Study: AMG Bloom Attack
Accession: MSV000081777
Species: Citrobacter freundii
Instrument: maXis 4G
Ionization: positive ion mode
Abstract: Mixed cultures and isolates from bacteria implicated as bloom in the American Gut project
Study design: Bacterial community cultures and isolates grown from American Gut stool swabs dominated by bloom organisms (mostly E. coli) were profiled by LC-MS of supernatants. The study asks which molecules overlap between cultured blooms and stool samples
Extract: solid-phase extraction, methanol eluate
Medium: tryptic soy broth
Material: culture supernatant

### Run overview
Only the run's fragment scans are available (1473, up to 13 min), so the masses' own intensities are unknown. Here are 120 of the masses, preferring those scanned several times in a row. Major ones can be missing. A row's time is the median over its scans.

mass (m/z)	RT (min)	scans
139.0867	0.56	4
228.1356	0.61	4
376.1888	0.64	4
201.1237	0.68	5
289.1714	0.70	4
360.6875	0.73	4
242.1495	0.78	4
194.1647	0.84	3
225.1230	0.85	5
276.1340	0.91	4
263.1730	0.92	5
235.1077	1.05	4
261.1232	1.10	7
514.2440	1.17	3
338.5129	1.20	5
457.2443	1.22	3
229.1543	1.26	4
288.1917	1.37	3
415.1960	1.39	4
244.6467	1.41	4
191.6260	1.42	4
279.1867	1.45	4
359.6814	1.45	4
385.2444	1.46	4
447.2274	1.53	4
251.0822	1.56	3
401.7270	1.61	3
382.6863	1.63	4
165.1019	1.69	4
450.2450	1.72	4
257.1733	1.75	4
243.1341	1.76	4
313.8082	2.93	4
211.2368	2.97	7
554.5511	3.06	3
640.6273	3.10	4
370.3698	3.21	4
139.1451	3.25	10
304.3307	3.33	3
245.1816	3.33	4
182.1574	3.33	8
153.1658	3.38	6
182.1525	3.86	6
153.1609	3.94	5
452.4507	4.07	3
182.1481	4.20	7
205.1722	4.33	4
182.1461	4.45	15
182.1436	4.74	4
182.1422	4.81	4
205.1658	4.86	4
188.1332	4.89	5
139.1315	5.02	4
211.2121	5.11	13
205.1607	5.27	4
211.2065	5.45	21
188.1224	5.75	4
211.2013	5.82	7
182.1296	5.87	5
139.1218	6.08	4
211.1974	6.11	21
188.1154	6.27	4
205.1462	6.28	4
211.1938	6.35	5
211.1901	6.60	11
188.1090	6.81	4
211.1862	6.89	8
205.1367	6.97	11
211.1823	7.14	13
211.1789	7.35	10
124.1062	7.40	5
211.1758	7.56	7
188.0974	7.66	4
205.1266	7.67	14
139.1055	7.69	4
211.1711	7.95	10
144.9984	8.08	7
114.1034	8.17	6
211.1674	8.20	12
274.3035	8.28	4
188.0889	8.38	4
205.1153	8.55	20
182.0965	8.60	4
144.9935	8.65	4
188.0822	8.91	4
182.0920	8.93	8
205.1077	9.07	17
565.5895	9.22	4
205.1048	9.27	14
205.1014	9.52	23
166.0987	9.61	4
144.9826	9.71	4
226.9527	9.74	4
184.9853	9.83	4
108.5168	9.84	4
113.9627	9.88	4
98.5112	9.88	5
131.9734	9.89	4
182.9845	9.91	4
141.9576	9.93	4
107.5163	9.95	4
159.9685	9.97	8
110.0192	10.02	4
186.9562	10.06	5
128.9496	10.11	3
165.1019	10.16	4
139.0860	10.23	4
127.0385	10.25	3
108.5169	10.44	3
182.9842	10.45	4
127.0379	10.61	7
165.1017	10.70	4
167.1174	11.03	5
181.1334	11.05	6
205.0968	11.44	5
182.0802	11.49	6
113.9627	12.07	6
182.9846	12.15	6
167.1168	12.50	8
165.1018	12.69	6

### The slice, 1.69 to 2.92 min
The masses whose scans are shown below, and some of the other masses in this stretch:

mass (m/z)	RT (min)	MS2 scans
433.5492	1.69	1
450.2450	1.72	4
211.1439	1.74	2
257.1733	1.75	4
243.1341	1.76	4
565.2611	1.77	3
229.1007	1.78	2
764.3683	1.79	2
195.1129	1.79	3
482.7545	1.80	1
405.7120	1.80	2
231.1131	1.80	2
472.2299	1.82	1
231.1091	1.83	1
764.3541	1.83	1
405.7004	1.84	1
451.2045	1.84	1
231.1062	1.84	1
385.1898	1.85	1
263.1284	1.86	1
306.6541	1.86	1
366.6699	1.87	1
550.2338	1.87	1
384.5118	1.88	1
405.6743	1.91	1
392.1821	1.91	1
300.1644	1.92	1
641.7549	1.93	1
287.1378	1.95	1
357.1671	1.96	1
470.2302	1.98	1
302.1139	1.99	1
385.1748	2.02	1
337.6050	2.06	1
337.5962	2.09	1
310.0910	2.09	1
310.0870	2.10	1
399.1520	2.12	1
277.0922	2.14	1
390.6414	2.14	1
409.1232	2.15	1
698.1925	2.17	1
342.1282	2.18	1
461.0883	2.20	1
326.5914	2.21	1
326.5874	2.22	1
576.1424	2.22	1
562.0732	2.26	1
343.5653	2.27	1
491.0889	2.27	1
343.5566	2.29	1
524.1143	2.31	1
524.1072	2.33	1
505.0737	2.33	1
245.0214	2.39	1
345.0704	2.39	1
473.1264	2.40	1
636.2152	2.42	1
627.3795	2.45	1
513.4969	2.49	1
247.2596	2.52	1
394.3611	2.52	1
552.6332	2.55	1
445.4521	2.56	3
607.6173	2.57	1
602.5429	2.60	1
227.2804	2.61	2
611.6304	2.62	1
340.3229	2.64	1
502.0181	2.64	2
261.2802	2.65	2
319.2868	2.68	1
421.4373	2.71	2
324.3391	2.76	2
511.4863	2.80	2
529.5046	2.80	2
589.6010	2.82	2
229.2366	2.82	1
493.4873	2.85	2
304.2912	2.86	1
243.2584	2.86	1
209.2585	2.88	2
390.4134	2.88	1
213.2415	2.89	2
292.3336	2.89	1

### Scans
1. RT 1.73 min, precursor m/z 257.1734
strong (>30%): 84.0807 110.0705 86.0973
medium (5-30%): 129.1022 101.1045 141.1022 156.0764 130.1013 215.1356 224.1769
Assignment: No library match. Formula: undetermined. By mass alone: 86.0973 C5H12N+, 84.0807 C5H10N+.

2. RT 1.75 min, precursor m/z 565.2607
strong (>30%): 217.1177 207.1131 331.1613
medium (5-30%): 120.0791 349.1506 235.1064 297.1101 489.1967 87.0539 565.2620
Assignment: Ion C25H37N6O9+, likely [M+H]+ of C25H36N6O9; structure open. Likely class: Polypeptides.
Annotated peaks:
- 565.2620 = C25H37N6O9+ precursor
- 489.1967 = C23H29N4O8+
- 235.1064 = C12H15N2O3+
- 207.1131 = C11H15N2O2+
- 120.0791 = C8H10N+
Chance of each structure for C25H36N6O9 [M+H]+:
- CC(O)C(NC(=O)C1CCCN1C(=O)C(CC(N)=O)NC(=O)C(Cc1ccccc1)NC(=O)C(N)CO)C(=O)O (in silico) (20%)
- other (80%)

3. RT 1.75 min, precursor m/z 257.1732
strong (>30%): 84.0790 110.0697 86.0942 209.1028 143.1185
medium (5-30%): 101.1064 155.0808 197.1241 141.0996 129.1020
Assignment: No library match. Formula: undetermined. By mass alone: 101.1064 C5H13N2+, 84.0790 C5H10N+.

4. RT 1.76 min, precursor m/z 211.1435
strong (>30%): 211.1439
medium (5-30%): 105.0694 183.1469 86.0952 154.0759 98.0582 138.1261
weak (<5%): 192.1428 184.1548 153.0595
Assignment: Tentative composition C11H19N2O2+. May be an in-source fragment.
Annotated peaks:
- 211.1439 = C11H19N2O2+ precursor
- 183.1469 = C10H19N2O+
- 138.1261 = C9H16N+
- 105.0694 = C8H9+
- 98.0582 = C5H8NO+
- 86.0952 = C5H12N+

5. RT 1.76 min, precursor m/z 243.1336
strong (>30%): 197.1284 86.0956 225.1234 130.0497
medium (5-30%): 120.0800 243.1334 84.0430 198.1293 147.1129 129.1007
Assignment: Ion C11H19N2O4+, likely [M+H]+ of C11H18N2O4; structure open.
Annotated peaks:
- 243.1334 = C11H19N2O4+ precursor
- 225.1234 = C11H17N2O3+
- 197.1284 = C10H17N2O2+
- 147.1129 = C6H15N2O2+
- 130.0497 = C5H8NO3+
- 129.1007 = C6H13N2O+
- 120.0800 = C8H10N+
- 86.0956 = C5H12N+
- 84.0430 = C4H6NO+
Chance of each structure for C11H18N2O4 [M+H]+:
- CC(C)CC1NC(=O)C(CCC(=O)O)NC1=O (38%)
- Pyroglutamylleucine, CC(C)CC(NC(=O)C1CCC(=O)N1)C(=O)O (6%)
- 3-(5-butan-2-yl-3,6-dioxopiperazin-2-yl)propanoic acid, CCC(C)C1NC(=O)C(CCC(=O)O)NC1=O (6%)
- other (50%)

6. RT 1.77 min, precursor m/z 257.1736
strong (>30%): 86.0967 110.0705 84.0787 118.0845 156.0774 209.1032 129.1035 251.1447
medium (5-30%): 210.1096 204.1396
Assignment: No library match. Formula: undetermined. By mass alone: 86.0967 C5H12N+.

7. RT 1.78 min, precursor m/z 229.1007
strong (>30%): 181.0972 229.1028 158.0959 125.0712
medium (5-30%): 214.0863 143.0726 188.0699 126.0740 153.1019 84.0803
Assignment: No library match. Formula: undetermined. Losses from the precursor: CH4S to 181.0972. By mass alone: 84.0803 C5H10N+.

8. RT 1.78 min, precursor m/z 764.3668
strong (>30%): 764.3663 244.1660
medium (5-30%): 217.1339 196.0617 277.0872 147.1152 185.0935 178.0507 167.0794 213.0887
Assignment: Ion C35H54N7O10S+, likely [M+H]+ of C35H53N7O10S; structure open. Likely class: Polypeptides.
Annotated peaks:
- 244.1660 = C11H22N3O3+
- 217.1339 = C13H17N2O+
- 147.1152 = C11H15+
Chance of each structure for C35H53N7O10S [M+H]+:
- CS(=O)CCC(NC(=O)C(N)CCC(=O)O)C(=O)N1CCCC1C(=O)NC(Cc1ccccc1)C(=O)N1CCCC1C(=O)NC(CCCCN)C(=O)O (in silico) (23%)
- other (77%)

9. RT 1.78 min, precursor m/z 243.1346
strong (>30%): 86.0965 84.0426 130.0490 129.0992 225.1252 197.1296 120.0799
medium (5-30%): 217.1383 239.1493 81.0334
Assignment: Ion C11H19N2O4+, likely [M+H]+ of C11H18N2O4; structure open.
Annotated peaks:
- 197.1296 = C10H17N2O2+
- 130.0490 = C5H8NO3+
- 120.0799 = C8H10N+
- 86.0965 = C5H12N+
- 84.0426 = C4H6NO+
- 81.0334 = C5H5O+
Chance of each structure for C11H18N2O4 [M+H]+:
- Pyroglutamylleucine, CC(C)CC(NC(=O)C1CCC(=O)N1)C(=O)O (19%)
- PyroglutamylIsoleucine, CCC(C)C(NC(=O)C1CCC(=O)N1)C(=O)O (6%)
- 2-[(5-oxopyrrolidine-2-carbonyl)amino]hexanoic acid, CCCCC(NC(=O)C1CCC(=O)N1)C(=O)O (5%)
- other (70%)

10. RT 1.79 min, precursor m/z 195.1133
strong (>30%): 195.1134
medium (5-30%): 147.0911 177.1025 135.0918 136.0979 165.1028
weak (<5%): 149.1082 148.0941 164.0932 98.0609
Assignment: Ion C10H15N2O2+, likely [M+H]+ of C10H14N2O2; structure open.
Annotated peaks:
- 195.1134 = C10H15N2O2+ precursor
- 177.1025 = C10H13N2O+
- 165.1028 = C9H13N2O+
- 149.1082 = C9H13N2+
- 147.0911 = C9H11N2+
- 135.0918 = C8H11N2+
- 98.0609 = C5H8NO+

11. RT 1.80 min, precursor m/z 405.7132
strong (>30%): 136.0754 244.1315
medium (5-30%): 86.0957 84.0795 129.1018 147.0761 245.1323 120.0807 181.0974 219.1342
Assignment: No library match. Formula: undetermined. By mass alone: 120.0807 C8H10N+, 86.0957 C5H12N+, 84.0795 C5H10N+.

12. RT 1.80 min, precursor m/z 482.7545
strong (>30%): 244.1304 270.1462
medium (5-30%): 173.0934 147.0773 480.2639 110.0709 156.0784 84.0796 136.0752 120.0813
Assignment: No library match. Formula: undetermined. By mass alone: 120.0813 C8H10N+, 84.0796 C5H10N+.

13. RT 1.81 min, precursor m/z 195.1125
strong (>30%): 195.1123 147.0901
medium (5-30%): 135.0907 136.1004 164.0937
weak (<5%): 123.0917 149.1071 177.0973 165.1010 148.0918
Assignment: Ion C10H15N2O2+, likely [M+H]+ of C10H14N2O2; structure open.
Annotated peaks:
- 195.1123 = C10H15N2O2+ precursor
- 165.1010 = C9H13N2O+
- 149.1071 = C9H13N2+
- 147.0901 = C9H11N2+
- 135.0907 = C8H11N2+
- 123.0917 = C7H11N2+

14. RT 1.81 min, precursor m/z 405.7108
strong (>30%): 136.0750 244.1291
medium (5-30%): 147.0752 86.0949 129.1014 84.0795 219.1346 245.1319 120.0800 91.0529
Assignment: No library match. Formula: undetermined. By mass alone: 86.0949 C5H12N+, 84.0795 C5H10N+.

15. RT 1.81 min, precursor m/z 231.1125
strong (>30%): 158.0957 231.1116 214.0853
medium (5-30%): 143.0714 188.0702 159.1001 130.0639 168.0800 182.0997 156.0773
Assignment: Formula C13H14N2O2, ion [M+H]+. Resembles Tetrahydroharman-3-carboxylic acid (CC1NC(C(=O)O)Cc2c1[nH]c1ccccc21) but not peak for peak; possibly an isomer.
Annotated peaks:
- 231.1116 = C13H15N2O2+ precursor
- 214.0853 = C13H12NO2+
- 188.0702 = C11H10NO2+
- 168.0800 = C12H10N+
- 158.0957 = C11H12N+
- 130.0639 = C9H8N+

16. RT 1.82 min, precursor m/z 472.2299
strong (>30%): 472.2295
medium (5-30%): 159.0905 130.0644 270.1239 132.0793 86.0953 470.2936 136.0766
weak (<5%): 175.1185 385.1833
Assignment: Ion C22H30N7O5+, likely [M+H]+ of C22H29N7O5; structure open.
Annotated peaks:
- 472.2295 = C22H30N7O5+ precursor
- 385.1833 = C20H25N4O4+
- 270.1239 = C15H16N3O2+
- 175.1185 = C6H15N4O2+
- 159.0905 = C10H11N2+
- 136.0766 = C8H10NO+
- 132.0793 = C9H10N+
- 130.0644 = C9H8N+
- 86.0953 = C5H12N+
Chance of each structure for C22H29N7O5 [M+H]+:
- NC(N)=NCCCC(NC(=O)C(Cc1c[nH]c2ccccc12)NC(=O)C1CCC(=O)N1)C(=O)O (46%)
- other (54%)

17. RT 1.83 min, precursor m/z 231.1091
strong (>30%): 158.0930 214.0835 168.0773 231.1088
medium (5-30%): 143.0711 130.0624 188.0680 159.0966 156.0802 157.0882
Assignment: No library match. Formula: undetermined. Losses from the precursor: NH3 to 214.0835.

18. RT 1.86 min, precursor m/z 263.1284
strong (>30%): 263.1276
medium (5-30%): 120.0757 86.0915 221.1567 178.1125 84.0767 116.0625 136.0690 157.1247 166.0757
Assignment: Tentative composition C15H19O4+. The call may need more than this one scan.

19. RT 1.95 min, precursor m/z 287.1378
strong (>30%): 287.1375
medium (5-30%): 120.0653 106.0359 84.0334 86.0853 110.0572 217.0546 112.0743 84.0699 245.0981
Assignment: Tentative composition C14H20N2NaO3+. This ion alone may not settle the call.
Annotated peaks:
- 287.1375 = C14H20N2NaO3+ precursor
- 120.0653 = C4H10NO3+
- 110.0572 = C4H9NNaO+

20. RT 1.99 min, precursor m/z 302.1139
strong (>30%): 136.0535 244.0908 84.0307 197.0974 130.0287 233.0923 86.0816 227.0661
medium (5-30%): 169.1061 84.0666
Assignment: Tentative composition C15H16N3O4+. This scan alone may not settle the call.
Annotated peaks:
- 233.0923 = C12H13N2O3+
- 197.0974 = C14H13O+

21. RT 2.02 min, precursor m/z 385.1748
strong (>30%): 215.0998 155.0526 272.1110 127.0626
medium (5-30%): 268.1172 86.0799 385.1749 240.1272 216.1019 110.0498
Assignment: Tentative composition C19H26N2NaO5+. This ion alone may not settle the call.

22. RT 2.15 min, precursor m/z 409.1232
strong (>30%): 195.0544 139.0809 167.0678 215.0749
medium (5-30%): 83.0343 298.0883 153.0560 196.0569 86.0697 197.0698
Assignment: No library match. Ranked ion formulas (unconfirmed): C12H22N6O8P+ 0.20. By mass alone: 86.0697 C3H8N3+.

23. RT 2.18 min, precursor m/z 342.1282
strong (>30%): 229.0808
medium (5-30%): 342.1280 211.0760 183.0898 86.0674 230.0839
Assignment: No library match. Ranked ion formulas (unconfirmed): C18H20N3O2S+ 0.47.

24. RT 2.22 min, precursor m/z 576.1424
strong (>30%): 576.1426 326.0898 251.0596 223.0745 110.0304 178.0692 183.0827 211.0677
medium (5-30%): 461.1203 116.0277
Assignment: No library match. Formula: undetermined.

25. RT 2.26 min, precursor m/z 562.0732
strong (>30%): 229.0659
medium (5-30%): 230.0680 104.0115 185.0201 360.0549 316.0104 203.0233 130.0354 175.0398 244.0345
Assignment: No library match. Formula: undetermined.

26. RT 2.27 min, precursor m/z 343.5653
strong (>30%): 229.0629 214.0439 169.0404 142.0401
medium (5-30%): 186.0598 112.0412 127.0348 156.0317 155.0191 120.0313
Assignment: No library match. Formula: undetermined.

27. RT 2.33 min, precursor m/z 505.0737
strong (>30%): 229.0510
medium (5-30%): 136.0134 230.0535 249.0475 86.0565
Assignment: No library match. Ranked ion formulas (unconfirmed): C13H23N4O13P2+ 0.24.

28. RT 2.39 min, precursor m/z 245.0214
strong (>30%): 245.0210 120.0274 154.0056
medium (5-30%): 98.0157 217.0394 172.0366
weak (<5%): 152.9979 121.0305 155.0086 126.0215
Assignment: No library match. Ranked ion formulas (unconfirmed): C8H9N2O5S+ 0.10.

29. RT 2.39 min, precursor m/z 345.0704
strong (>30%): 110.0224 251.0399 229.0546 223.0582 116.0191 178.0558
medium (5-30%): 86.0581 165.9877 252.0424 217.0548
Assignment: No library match. Formula: undetermined.

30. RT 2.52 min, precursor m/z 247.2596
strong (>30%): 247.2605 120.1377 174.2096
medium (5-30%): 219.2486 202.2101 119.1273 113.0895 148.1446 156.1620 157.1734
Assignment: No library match. Formula: undetermined. By mass alone: 119.1273 C4H15N4+.

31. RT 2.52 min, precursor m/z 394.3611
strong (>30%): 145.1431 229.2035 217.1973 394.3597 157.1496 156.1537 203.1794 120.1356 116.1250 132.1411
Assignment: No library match. Formula: undetermined. By mass alone: 145.1431 C6H17N4+.

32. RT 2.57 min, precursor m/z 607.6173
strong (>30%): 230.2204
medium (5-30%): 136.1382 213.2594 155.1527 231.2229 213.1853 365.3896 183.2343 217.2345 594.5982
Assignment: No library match. Formula: undetermined. By mass alone: 155.1527 C9H19N2+.

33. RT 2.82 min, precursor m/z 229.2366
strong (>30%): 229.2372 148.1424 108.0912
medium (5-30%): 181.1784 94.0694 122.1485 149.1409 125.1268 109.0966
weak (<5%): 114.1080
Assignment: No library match. Formula: undetermined.

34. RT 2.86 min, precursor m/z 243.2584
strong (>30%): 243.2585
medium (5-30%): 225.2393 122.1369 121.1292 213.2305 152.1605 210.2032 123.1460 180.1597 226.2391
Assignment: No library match. Formula: undetermined.

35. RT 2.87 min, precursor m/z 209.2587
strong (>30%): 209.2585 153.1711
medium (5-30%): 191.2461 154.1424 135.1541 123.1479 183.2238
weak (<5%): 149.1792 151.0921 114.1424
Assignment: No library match. Formula: undetermined. Losses from the precursor: H2O to 191.2461.

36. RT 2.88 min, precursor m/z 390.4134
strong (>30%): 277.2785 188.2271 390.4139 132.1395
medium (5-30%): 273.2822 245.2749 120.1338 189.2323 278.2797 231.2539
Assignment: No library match. Formula: undetermined. By mass alone: 132.1395 C7H18NO+.

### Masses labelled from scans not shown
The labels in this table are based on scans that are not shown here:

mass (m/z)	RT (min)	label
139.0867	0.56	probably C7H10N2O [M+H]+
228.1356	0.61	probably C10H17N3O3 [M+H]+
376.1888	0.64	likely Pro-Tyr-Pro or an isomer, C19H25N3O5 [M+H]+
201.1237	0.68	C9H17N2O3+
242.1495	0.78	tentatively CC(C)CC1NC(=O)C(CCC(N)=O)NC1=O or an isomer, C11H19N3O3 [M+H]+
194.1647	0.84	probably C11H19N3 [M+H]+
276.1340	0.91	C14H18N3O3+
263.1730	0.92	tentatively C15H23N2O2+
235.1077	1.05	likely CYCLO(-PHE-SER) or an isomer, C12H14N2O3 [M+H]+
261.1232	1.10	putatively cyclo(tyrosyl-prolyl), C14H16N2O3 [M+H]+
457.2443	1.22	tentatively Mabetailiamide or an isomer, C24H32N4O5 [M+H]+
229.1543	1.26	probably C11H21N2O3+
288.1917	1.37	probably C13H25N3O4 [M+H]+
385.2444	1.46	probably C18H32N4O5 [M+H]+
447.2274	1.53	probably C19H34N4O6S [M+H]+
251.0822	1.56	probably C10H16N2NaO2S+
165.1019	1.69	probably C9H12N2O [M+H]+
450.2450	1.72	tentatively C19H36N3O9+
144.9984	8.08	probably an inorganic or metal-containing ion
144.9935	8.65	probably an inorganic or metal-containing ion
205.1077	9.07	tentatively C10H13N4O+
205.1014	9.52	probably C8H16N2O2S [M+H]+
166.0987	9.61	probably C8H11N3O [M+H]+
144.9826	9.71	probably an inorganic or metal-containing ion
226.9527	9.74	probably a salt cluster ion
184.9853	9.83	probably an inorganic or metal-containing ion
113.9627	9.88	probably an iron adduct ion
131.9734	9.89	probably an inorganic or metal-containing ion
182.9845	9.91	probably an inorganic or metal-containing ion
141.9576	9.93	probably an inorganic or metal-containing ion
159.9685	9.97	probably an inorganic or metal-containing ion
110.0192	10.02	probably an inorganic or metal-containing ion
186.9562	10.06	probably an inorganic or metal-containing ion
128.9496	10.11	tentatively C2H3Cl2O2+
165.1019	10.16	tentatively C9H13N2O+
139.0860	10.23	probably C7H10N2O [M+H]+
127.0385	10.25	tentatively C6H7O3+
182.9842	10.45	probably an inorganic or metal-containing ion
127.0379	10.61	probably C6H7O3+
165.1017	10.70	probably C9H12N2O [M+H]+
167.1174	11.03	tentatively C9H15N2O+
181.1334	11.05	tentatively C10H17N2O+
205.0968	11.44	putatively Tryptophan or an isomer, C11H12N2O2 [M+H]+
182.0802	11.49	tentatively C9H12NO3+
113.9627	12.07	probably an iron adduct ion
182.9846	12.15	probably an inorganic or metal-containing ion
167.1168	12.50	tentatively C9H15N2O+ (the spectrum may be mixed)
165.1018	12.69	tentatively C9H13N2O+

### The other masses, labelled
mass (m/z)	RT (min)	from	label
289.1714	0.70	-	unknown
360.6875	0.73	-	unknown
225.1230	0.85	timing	probably [M+H-NH3]+ of the molecule that gives 242.1495 (tentatively CC(C)CC1NC(=O)C(CCC(N)=O)NC1=O or an isomer)
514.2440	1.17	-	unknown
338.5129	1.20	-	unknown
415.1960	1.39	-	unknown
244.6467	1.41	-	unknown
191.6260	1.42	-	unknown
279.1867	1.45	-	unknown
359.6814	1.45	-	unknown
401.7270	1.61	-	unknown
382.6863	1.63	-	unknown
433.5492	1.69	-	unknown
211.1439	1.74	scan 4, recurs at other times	tentatively C11H19N2O2+ (perhaps background, or a peak's tail)
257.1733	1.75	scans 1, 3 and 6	unknown
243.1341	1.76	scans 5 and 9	probably C11H18N2O4 [M+H]+
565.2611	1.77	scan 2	probably C25H36N6O9 [M+H]+
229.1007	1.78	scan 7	unknown
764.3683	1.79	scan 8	probably C35H53N7O10S [M+H]+
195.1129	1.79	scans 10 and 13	probably C10H14N2O2 [M+H]+
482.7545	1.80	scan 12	unknown
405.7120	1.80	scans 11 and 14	unknown
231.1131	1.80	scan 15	tentatively Tetrahydroharman-3-carboxylic acid or an isomer, C13H14N2O2 [M+H]+
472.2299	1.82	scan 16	probably C22H29N7O5 [M+H]+
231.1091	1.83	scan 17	unknown
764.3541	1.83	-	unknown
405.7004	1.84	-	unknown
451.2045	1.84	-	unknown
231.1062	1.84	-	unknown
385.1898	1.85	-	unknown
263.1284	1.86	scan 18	tentatively C15H19O4+
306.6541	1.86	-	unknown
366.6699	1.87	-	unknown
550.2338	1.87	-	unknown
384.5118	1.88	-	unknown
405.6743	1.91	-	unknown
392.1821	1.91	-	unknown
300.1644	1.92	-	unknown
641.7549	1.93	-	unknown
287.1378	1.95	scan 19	tentatively C14H20N2NaO3+
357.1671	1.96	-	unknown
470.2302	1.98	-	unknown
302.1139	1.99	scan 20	tentatively C15H16N3O4+
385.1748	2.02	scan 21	tentatively C19H26N2NaO5+
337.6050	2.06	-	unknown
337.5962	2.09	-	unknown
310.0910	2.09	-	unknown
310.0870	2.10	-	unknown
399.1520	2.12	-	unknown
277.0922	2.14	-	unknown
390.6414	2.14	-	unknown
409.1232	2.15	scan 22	unknown
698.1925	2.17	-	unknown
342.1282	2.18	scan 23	unknown
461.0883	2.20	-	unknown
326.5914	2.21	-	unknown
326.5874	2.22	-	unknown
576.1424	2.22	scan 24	unknown
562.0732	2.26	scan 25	unknown
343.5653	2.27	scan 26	unknown
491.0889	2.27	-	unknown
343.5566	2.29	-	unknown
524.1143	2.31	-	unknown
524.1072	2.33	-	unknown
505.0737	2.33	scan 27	unknown
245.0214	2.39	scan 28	unknown
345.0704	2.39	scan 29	unknown
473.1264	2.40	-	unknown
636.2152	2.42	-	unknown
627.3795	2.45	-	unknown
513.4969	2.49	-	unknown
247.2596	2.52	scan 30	unknown
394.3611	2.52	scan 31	unknown
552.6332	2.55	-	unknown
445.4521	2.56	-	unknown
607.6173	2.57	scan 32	unknown
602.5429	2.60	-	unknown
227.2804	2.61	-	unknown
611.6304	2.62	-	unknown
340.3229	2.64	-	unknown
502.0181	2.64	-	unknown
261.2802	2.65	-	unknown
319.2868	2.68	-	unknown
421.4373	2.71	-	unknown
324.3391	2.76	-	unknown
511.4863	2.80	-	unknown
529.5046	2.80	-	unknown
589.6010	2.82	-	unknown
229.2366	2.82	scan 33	unknown
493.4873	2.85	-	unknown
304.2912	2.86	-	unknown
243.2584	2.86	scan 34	unknown
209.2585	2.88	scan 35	unknown
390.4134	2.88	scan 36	unknown
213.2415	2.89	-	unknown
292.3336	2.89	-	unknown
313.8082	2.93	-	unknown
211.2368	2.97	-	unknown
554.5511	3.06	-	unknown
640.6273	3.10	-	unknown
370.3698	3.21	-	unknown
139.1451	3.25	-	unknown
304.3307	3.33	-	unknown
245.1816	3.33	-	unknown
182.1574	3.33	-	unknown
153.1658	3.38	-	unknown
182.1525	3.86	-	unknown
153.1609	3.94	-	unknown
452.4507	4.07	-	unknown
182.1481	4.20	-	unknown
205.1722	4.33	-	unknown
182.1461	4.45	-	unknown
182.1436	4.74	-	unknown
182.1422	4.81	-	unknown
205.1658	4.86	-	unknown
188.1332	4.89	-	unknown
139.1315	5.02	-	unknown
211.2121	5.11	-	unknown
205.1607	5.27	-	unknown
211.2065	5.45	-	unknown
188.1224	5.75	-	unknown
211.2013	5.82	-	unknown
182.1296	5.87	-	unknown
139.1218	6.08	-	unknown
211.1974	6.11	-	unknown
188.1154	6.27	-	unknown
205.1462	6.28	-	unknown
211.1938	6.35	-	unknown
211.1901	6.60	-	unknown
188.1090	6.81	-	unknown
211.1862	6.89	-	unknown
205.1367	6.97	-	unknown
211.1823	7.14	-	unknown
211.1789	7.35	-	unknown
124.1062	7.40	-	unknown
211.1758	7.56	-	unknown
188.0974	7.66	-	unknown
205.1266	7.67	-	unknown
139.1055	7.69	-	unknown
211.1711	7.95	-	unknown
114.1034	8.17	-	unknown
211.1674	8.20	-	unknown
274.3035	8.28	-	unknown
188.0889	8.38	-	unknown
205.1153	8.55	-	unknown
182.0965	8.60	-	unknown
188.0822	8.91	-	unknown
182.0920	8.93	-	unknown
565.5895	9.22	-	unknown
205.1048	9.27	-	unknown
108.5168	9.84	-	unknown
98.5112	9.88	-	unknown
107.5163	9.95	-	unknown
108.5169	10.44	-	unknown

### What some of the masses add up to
- At 0.78 min, 2 masses probably come from one molecule, tentatively CC(C)CC1NC(=O)C(CCC(N)=O)NC1=O or an isomer (C11H19N3O3): 242.1495 [M+H]+ and 225.1230 [M+H-NH3]+.